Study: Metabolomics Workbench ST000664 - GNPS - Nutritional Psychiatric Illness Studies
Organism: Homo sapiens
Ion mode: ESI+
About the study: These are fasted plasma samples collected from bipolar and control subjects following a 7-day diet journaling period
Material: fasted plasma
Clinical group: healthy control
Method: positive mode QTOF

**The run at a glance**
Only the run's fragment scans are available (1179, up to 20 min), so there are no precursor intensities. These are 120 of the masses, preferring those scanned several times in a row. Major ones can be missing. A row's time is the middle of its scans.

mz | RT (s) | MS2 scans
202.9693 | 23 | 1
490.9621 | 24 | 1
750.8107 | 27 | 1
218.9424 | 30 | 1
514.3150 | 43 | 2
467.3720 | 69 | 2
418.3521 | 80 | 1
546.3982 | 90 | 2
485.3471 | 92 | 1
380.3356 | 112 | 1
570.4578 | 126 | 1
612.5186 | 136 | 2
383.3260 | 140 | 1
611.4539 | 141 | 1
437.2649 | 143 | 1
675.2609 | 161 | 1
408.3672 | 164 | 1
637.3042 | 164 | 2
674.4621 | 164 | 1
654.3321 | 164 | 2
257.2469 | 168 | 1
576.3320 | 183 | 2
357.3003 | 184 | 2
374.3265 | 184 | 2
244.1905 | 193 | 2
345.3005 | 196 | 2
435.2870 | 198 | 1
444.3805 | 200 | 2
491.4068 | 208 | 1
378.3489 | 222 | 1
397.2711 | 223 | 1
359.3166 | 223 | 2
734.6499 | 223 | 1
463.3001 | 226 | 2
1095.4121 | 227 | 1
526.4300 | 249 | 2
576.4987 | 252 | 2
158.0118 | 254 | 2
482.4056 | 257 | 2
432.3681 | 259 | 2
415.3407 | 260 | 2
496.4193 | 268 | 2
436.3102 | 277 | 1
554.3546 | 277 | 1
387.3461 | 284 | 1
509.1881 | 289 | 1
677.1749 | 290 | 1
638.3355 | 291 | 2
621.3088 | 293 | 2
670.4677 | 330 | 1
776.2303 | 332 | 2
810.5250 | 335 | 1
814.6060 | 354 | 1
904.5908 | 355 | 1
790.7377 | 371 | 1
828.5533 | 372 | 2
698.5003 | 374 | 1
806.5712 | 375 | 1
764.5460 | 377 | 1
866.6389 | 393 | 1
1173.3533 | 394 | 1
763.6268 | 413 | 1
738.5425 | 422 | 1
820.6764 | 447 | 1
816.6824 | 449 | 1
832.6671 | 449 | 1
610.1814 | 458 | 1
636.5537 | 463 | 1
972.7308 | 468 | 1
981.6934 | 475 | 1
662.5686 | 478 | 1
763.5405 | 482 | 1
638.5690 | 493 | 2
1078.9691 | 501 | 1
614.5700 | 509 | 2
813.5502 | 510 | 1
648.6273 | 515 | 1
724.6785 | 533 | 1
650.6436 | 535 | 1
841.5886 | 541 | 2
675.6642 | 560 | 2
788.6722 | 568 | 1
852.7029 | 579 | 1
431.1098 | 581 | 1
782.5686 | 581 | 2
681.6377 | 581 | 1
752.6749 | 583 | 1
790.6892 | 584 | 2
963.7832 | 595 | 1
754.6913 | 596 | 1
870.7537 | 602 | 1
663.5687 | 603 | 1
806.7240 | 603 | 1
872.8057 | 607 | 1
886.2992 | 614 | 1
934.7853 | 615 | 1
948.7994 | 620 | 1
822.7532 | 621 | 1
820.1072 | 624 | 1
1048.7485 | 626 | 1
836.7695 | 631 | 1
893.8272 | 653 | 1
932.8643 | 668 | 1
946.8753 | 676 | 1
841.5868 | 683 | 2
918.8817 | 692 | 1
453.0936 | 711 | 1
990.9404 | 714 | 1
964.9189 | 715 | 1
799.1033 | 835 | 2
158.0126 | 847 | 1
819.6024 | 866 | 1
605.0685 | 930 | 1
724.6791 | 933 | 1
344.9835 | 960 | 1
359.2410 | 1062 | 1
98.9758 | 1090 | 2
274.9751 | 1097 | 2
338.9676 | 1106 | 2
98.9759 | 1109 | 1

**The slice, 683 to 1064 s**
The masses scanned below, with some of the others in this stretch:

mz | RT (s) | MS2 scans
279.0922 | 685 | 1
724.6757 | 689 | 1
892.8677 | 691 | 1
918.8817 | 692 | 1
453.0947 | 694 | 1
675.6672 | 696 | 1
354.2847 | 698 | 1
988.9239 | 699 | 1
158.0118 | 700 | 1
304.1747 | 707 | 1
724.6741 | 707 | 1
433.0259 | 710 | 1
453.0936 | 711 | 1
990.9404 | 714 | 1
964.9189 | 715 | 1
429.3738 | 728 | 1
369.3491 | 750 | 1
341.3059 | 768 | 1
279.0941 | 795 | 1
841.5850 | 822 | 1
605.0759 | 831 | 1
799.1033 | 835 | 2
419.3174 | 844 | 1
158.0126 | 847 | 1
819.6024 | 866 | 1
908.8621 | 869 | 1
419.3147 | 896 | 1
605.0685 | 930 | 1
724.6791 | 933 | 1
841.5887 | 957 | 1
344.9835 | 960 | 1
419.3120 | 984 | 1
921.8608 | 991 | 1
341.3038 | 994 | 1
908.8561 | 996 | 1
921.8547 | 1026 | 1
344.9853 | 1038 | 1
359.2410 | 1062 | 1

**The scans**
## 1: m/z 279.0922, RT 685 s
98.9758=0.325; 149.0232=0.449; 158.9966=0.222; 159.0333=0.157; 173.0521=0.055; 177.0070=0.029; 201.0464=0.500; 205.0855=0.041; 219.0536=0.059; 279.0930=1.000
[M+H]+ of C18H15OP: Triphenylphosphine oxide, O=P(c1ccccc1)(c1ccccc1)c1ccccc1, or an isomer much like it.

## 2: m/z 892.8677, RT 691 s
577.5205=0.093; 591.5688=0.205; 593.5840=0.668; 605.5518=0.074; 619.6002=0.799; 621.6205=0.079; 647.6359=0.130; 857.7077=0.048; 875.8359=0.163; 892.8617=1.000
Precursor ion composition C57H114NO5+; no structure assigned.
Assigned peaks: 591.5688 C39H75O3+ | 593.5840 C39H77O3+ | 619.6002 C41H79O3+ | 621.6205 C41H81O3+ | 647.6359 C43H83O3+ | 892.8617 C57H114NO5+ precursor

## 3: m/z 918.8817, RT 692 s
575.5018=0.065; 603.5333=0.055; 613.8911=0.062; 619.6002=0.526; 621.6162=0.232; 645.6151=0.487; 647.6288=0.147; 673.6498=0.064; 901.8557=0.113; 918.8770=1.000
Precursor loses NH3 to 901.8557. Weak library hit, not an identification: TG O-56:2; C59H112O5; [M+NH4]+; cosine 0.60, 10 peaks.

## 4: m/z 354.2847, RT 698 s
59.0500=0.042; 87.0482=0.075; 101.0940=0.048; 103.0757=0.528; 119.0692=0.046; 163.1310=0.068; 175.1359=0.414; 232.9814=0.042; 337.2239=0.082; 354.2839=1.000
Small ions: 119.0692 C5H11O3+, 59.0500 C3H7O+.

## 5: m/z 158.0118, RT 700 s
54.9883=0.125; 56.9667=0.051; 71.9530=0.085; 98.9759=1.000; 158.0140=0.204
Reads as inorganic or metal-containing ion. Confidence 0.80.

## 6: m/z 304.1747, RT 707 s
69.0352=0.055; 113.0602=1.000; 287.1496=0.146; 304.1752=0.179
Likely C=C(C)C(=O)OCCOCCOCCOC(=O)C(=C)C (C14H22O6, [M+NH4]+). Confidence 0.79. Likely class: Carboxylic acids and derivatives.
Assigned peaks: 113.0602 C6H9O2+ (loss of C8H17NO4) | 287.1496 C14H23O6+ (loss of NH3) | 304.1752 C14H26NO6+ precursor
Ranked candidates for C14H22O6 [M+NH4]+: C=C(C)C(=O)OCCOCCOCCOC(=O)C(=C)C (79%) | something else (21%)

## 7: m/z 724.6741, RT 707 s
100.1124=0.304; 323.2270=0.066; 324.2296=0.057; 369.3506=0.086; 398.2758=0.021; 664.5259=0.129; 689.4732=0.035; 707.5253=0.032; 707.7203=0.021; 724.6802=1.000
Small ions: 100.1124 C6H14N+.

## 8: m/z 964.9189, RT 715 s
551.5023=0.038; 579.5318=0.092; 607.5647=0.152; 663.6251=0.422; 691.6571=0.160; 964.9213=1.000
C61H122NO6+; most likely C61H118O6 as [M+NH4]+. No structure assigned. Confidence 1.00. Likely class: Glycerolipids.
Assigned peaks: 551.5023 C35H67O4+ | 579.5318 C37H71O4+ | 607.5647 C39H75O4+ | 663.6251 C43H83O4+ | 691.6571 C45H87O4+ | 964.9213 C61H122NO6+ precursor

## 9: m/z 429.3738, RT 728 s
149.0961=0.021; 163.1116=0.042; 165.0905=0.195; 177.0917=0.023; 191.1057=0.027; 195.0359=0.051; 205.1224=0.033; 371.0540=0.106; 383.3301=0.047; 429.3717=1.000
C29H49O2+; most likely C29H48O2 as [M+H]+. No structure assigned. Confidence 0.83.
Assigned peaks: 149.0961 C10H13O+ | 163.1116 C11H15O+ | 165.0905 C10H13O2+ | 177.0917 C11H13O2+ | 191.1057 C12H15O2+ | 205.1224 C13H17O2+ | 383.3301 C27H43O+ (loss of C2H6O) | 429.3717 C29H49O2+ precursor
Ranked candidates for C29H48O2 [M+H]+: Cc1c(C)c2c(c(C)c1O)CCC(C)(C=CCC(C)CCCC(C)CCCC(C)C)O2 (25%) | C=C(C)C(CCC(C)CCCC(C)C)CCC1(C)CCc2c(C)c(O)c(C)c(C)c2O1 (3%) | something else (72%)

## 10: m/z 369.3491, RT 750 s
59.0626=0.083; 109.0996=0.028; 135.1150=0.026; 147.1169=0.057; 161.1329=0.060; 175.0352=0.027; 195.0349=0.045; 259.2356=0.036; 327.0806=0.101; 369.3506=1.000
Best ion formula, uncertain: C27H45+. This scan alone may not settle the call.

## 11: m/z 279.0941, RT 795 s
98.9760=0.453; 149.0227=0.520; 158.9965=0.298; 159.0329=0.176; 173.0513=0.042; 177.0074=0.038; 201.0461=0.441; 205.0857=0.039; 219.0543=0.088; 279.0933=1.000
The ion is C18H16OP+. Some main peaks are unassigned, so the spectrum may be mixed.

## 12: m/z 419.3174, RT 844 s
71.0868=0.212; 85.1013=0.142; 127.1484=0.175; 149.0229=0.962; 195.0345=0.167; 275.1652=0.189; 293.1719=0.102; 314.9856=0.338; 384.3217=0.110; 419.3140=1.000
Best ion formula, uncertain: C26H43O4+. Confidence 0.84.
Assigned peaks: 71.0868 C5H11+ | 85.1013 C6H13+ | 127.1484 C9H19+ | 149.0229 C8H5O3+ | 275.1652 C17H23O3+ (loss of C9H20O) | 419.3140 C26H43O4+ precursor
Ranked candidates for C26H42O4 [M+H]+: Diisononyl phthalate, CC(C)CCCCCCOC(=O)c1ccccc1C(=O)OCCCCCCC(C)C (7%) | Bis(3,5,5-trimethylhexyl) phthalate, CC(CCOC(=O)c1ccccc1C(=O)OCCC(C)CC(C)(C)C)CC(C)(C)C (3%) | something else (90%)

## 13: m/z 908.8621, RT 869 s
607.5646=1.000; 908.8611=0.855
C57H114NO6+; most likely C57H110O6 as [M+NH4]+. No structure assigned. Confidence 0.91.
Assigned peaks: 607.5646 C39H75O4+ | 908.8611 C57H114NO6+ precursor

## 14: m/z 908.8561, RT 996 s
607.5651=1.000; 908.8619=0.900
C57H114NO6+; most likely C57H110O6 as [M+NH4]+. No structure assigned. Confidence 1.00.
Assigned peaks: 607.5651 C39H75O4+ | 908.8619 C57H114NO6+ precursor

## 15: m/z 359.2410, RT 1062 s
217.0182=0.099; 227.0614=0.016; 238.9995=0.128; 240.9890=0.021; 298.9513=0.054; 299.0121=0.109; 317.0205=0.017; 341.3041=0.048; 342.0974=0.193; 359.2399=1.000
Best ion formula, uncertain: C17H36NaO6+. This ion alone may not settle the call.

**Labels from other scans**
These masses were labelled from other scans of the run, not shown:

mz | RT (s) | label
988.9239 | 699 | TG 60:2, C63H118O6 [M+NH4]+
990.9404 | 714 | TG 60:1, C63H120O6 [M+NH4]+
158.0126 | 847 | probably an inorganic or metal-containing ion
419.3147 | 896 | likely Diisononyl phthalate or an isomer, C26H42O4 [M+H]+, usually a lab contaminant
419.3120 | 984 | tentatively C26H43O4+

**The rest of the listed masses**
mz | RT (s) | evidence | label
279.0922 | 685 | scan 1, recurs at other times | likely Triphenylphosphine oxide or an isomer, C18H15OP [M+H]+, usually a lab contaminant (perhaps background, or a peak's tail)
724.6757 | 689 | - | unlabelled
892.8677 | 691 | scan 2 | C57H114NO5+
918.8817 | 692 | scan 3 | unlabelled
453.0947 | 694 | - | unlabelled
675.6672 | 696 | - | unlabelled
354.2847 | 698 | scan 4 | unlabelled
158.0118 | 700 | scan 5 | probably an inorganic or metal-containing ion
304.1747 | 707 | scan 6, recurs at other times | likely C=C(C)C(=O)OCCOCCOCCOC(=O)C(=C)C, C14H22O6 [M+NH4]+, usually a lab contaminant (perhaps background, or a peak's tail)
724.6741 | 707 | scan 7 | unlabelled
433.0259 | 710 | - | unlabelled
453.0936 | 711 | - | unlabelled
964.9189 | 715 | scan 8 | probably C61H118O6 [M+NH4]+
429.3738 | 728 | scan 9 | probably C29H48O2 [M+H]+
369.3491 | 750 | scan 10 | tentatively C27H45+
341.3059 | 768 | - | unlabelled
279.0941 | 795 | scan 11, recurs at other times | probably C18H16OP+ (the spectrum may be mixed) (perhaps background, or a peak's tail)
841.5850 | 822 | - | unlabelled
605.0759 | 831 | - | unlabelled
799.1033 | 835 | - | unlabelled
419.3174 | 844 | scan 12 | tentatively C26H43O4+
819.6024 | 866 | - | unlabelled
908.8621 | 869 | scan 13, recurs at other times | probably C57H110O6 [M+NH4]+ (perhaps background, or a peak's tail)
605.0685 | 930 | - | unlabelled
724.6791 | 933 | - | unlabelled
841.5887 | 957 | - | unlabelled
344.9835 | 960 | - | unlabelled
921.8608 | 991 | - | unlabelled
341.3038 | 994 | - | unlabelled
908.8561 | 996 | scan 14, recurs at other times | probably C57H110O6 [M+NH4]+ (perhaps background, or a peak's tail)
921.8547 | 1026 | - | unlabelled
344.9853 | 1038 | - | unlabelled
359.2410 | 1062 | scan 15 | tentatively C17H36NaO6+